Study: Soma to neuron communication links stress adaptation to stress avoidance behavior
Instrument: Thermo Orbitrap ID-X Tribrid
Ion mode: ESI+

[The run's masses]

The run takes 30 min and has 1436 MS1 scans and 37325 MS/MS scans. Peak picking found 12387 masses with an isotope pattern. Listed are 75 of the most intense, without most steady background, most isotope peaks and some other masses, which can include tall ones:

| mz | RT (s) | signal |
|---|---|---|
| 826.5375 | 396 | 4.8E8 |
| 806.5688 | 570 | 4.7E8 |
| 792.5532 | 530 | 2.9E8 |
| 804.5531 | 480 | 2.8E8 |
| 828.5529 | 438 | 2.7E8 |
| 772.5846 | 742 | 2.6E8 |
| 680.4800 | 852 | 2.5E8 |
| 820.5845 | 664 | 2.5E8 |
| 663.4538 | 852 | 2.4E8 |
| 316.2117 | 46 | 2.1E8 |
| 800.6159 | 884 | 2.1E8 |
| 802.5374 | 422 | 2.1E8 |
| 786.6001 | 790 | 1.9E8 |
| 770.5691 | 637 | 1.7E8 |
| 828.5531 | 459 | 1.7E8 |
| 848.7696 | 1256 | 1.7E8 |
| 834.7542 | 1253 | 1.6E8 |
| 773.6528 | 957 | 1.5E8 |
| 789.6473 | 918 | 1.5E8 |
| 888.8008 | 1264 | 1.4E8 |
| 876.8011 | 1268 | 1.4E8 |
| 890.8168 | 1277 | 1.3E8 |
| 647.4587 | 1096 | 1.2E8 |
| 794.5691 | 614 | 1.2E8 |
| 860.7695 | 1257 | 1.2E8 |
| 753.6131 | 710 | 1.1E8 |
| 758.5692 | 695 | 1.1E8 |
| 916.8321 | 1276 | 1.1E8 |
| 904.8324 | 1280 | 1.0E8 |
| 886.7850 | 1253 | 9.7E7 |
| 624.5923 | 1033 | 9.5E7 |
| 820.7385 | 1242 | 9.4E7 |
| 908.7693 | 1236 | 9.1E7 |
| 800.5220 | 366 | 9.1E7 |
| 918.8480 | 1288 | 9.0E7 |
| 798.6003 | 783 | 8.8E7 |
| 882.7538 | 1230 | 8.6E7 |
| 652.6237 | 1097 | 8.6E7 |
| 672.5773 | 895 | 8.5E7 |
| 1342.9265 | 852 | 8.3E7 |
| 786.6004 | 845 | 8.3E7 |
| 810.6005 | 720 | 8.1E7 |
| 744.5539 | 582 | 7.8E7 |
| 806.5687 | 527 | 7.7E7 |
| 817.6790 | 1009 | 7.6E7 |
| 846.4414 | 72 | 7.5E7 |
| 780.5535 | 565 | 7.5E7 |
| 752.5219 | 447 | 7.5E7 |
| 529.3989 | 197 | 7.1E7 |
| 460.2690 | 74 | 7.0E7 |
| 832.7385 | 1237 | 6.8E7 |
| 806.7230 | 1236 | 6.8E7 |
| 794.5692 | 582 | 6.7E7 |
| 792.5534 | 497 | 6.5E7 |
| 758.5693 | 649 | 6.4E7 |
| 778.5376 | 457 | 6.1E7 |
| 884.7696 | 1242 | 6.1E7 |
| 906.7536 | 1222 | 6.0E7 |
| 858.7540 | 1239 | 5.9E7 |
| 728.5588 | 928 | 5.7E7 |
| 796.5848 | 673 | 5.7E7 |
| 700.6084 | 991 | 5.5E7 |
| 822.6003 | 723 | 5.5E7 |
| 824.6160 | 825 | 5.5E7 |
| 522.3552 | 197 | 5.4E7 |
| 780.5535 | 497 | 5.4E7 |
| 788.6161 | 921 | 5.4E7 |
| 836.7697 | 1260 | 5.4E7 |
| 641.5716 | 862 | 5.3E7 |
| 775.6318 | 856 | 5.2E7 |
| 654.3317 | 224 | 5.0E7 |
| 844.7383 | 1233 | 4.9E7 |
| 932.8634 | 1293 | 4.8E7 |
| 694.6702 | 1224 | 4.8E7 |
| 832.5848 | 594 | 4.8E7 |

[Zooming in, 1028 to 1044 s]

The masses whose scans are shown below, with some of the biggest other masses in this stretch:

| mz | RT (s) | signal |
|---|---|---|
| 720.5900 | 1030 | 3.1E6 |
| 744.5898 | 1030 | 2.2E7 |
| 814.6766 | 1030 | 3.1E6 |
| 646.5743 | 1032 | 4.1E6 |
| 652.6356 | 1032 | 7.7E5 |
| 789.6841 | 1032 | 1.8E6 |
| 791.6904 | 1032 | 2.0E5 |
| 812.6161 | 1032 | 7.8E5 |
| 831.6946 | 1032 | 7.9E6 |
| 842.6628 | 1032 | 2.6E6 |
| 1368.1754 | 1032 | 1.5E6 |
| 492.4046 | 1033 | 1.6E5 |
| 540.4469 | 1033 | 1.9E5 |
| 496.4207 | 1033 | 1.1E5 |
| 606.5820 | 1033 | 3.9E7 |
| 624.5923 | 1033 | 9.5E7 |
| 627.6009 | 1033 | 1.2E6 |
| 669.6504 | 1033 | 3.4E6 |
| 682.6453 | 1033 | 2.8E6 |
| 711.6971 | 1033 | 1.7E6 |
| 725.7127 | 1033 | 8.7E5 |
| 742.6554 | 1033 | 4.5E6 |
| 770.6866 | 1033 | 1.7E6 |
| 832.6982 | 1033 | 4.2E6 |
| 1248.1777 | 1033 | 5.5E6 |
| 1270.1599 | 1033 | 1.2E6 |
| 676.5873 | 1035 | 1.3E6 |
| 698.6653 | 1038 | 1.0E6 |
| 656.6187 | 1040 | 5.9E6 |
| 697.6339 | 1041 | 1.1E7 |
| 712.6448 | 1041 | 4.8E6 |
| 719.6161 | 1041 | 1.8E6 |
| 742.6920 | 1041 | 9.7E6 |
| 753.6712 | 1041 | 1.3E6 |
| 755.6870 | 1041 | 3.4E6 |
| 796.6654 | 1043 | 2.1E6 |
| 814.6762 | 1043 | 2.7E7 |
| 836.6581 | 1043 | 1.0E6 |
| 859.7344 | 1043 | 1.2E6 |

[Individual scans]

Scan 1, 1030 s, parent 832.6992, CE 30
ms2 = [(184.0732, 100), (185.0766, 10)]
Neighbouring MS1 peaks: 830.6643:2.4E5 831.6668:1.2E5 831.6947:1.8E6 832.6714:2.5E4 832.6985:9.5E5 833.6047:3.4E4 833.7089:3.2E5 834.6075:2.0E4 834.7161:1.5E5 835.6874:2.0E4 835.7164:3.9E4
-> Tentatively the lipid SM 42:1;O3 (C47H95N2O7P, [M+H]+). What was isolated is the M+1 isotope of that ion.

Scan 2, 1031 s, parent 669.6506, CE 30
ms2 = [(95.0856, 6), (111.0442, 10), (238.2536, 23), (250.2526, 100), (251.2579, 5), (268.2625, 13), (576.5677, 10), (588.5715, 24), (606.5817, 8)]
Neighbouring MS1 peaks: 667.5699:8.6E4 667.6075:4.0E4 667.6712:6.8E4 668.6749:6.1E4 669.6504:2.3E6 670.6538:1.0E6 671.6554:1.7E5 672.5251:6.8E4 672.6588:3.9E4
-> Best ion formula, uncertain: C41H85N2O4+.
Fragment ions:
- 95.0856 C7H11+
- 111.0442 C6H7O2+
- 250.2526 C17H32N+
- 268.2625 C17H34NO+
- 588.5715 C39H74NO2+
- 606.5817 C39H76NO3+

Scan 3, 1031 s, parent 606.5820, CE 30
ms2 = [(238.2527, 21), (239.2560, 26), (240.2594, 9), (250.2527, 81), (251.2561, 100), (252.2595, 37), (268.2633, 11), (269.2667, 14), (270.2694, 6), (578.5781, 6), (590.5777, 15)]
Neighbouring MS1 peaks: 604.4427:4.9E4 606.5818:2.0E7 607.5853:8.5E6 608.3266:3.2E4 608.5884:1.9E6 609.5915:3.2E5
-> Ion formula C39H76NO3+; adduct and structure open. Much of the strong signal is not assigned to this ion.

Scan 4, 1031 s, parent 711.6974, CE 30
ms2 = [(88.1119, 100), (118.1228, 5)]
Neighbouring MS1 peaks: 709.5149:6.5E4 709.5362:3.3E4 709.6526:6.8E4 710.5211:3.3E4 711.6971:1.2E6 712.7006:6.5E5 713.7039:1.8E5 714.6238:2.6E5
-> Ranked ion formulas (unconfirmed): C44H91N2O4+ 0.89. Assuming C44H91N2O4+: assigned ions: 118.1228 C6H16NO+, 88.1119 C5H14N+. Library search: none.

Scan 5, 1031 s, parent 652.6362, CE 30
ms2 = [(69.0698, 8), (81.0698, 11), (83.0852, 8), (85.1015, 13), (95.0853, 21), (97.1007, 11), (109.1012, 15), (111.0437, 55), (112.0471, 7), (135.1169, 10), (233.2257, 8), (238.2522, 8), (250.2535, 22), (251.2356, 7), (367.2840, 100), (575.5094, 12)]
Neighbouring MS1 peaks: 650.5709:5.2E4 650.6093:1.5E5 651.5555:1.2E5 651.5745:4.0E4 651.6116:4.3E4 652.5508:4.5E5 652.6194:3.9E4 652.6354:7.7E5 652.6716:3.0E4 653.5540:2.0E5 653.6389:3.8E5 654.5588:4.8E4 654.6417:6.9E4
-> Low-mass fragments fit 135.1169 C10H15+, 111.0437 C6H7O2+, 109.1012 C8H13+, 97.1007 C7H13+, 95.0853 C7H11+, 83.0852 C6H11+, 81.0698 C6H9+, 69.0698 C5H9+. No formula scored well. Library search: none.

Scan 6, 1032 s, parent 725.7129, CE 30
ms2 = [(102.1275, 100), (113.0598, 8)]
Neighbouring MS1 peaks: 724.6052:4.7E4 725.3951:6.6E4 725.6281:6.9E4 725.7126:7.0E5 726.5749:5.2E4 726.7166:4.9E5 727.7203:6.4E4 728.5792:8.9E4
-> Low-mass fragments fit 113.0598 C6H9O2+, 102.1275 C6H16N+. Ranked ion formulas (unconfirmed): C45H93N2O4+ 0.48. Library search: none.

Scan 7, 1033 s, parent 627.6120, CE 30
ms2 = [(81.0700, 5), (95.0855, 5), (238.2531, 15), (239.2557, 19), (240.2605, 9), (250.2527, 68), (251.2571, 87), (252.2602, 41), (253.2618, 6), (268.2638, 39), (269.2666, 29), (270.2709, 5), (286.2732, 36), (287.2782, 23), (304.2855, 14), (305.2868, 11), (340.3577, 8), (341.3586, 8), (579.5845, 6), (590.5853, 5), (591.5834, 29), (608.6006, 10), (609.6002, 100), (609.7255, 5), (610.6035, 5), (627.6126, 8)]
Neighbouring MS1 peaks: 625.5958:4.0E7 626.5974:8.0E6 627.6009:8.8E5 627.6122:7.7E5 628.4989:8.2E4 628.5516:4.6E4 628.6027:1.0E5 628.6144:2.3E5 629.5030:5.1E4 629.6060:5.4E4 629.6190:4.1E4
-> Neutral losses: H2O to 609.6002. Low-mass fragments fit 95.0855 C7H11+. No formula scored well. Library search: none. The spectrum may be mixed.

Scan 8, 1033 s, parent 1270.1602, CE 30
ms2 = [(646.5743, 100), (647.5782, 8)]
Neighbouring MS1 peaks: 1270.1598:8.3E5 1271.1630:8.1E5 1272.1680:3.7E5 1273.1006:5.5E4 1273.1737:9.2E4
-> Ion formula C78H154N2NaO8+; adduct and structure open. Another ion of the same compound would help confirm this. Much of the strong signal is not assigned to this ion.

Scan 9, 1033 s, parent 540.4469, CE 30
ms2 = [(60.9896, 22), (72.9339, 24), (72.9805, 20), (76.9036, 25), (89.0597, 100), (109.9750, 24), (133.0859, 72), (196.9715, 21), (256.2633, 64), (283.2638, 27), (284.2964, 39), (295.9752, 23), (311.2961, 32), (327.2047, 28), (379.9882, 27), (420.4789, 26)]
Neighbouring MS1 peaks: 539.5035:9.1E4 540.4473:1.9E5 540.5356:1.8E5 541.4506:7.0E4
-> Ion formula C28H62NO8+; adduct and structure open. This scan alone may not settle the call.

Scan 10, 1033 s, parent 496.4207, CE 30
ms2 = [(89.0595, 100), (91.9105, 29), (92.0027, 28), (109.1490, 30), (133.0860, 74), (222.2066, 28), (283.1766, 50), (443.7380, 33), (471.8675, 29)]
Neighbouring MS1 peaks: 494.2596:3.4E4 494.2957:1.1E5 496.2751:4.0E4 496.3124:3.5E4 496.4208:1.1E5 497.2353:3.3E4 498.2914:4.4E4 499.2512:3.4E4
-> Best ion formula, uncertain: C26H58NO7+.

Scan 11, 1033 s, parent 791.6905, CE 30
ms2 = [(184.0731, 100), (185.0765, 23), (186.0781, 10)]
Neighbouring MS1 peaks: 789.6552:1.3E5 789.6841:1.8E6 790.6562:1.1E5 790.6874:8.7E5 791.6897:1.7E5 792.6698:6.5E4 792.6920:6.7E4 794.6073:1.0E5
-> Probably SM 40:0;O2, C45H93N2O6P, as [M+H]+. What was isolated is the M+2 isotope of that ion.

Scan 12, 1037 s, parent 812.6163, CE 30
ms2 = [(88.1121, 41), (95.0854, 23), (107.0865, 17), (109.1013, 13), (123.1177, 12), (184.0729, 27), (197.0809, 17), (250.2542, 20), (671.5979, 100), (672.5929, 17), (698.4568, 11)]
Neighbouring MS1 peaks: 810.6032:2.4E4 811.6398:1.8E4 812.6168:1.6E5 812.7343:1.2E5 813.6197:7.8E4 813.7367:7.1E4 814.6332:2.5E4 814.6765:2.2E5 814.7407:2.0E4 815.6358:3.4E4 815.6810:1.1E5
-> Ion formula C46H87NO8P+; adduct and structure open. Class: Glycerophospholipids.
Fragment ions:
- 88.1121 C5H14N+
- 95.0854 C7H11+
- 109.1013 C8H13+
- 184.0729 C5H15NO4P+
- 197.0809 C10H13O4+
- 671.5979 C44H79O4+
- 672.5929 C43H78NO4+

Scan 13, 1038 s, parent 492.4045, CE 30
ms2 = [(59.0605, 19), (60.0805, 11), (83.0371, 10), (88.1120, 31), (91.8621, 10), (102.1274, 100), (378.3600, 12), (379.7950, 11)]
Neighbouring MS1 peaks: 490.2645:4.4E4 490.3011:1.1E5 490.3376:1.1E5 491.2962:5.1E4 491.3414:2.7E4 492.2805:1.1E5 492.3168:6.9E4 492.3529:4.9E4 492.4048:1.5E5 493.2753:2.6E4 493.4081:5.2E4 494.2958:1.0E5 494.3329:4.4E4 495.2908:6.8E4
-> Best ion formula, uncertain: C30H54NO4+. The spectrum may be mixed.
Fragment ions:
- 60.0805 C3H10N+
- 88.1120 C5H14N+
- 102.1274 C6H16N+

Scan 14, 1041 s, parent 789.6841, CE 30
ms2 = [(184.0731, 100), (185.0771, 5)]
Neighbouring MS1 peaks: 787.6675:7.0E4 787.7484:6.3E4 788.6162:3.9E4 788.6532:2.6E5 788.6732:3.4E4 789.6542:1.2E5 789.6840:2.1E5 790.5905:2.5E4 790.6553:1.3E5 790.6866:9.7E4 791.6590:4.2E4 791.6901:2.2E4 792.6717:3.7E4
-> Level 3: SM 40:0;O2 | C45H93N2O6P | [M+H]+.
Fragment ions:
- 184.0731 C5H15NO4P+

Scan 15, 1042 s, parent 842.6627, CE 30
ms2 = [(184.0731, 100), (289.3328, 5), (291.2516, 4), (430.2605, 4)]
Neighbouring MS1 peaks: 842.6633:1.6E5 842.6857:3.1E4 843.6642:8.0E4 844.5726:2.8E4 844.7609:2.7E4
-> Level 3: PC 40:2 | C48H92NO8P | [M+H]+.
Fragment ions:
- 184.0731 C5H15NO4P+
- 291.2516 C16H35O4+

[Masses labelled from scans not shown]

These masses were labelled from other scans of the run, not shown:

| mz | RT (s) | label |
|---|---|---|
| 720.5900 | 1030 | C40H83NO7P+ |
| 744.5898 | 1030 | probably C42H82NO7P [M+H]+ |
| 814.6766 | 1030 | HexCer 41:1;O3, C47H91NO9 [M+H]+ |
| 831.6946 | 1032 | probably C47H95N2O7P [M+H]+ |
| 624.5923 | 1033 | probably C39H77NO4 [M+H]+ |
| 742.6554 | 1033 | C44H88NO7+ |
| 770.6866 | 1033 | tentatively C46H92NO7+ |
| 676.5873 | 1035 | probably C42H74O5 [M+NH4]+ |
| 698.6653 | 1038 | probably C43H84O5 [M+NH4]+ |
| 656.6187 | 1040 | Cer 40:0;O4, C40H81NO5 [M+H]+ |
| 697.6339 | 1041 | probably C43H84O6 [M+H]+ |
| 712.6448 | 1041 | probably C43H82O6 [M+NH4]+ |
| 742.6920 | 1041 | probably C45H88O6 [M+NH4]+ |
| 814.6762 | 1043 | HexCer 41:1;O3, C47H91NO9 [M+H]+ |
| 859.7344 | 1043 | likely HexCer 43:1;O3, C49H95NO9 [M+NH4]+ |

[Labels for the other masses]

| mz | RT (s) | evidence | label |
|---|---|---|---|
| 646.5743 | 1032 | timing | probably [M+Na]+ of the molecule that gives 624.5923 (C39H77NO4) |
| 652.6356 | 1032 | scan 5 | unlabelled |
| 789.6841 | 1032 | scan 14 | SM 40:0;O2, C45H93N2O6P [M+H]+ |
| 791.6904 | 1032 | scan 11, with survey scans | probably an isotope peak of 789.6841 |
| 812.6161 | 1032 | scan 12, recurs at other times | C46H87NO8P+ (perhaps background, or a peak's tail) |
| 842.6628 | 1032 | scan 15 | PC 40:2, C48H92NO8P [M+H]+ |
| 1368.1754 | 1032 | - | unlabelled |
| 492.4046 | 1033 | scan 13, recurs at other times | tentatively C30H54NO4+ (the spectrum may be mixed) (perhaps background, or a peak's tail) |
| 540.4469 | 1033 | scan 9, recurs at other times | probably C28H62NO8+ (perhaps background, or a peak's tail) |
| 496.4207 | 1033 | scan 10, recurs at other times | tentatively C26H58NO7+ (perhaps background, or a peak's tail) |
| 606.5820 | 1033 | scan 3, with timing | probably [M+H-H2O]+ of the molecule that gives 624.5923 (C39H77NO4) |
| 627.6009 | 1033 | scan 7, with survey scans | probably an isotope peak of 624.5923 |
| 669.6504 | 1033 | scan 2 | tentatively C41H85N2O4+ |
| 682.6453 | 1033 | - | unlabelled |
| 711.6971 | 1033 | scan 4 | unlabelled |
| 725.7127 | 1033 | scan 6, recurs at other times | unlabelled (perhaps background, or a peak's tail) |
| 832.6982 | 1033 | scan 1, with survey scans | probably an isotope peak of 831.6946 |
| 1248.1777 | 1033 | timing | probably [2M+H]+ of the molecule that gives 624.5923 (C39H77NO4) |
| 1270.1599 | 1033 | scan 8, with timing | probably [2M+Na]+ of the molecule that gives 624.5923 (C39H77NO4) |
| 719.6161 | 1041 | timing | probably [M+Na]+ of the molecule that gives 697.6339 (C43H84O6) |
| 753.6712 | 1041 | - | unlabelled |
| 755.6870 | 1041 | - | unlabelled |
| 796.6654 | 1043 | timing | probably [M+H-H2O]+ of the molecule that gives 814.6762 (HexCer 41:1;O3) |
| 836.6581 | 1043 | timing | probably [M+Na]+ of the molecule that gives 814.6762 (HexCer 41:1;O3) |

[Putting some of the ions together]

- At 1033 s, 5 masses probably come from one molecule, C39H77NO4: 624.5923 [M+H]+, 646.5743 [M+Na]+, 606.5820 [M+H-H2O]+, 1248.1777 [2M+H]+ and 1270.1599 [2M+Na]+.
- At 1041 s, 2 masses probably come from one molecule, C43H84O6: 697.6339 [M+H]+ and 719.6161 [M+Na]+.
- At 1043 s, 3 masses probably come from one molecule, HexCer 41:1;O3 (C47H91NO9): 814.6762 [M+H]+, 836.6581 [M+Na]+ and 796.6654 [M+H-H2O]+.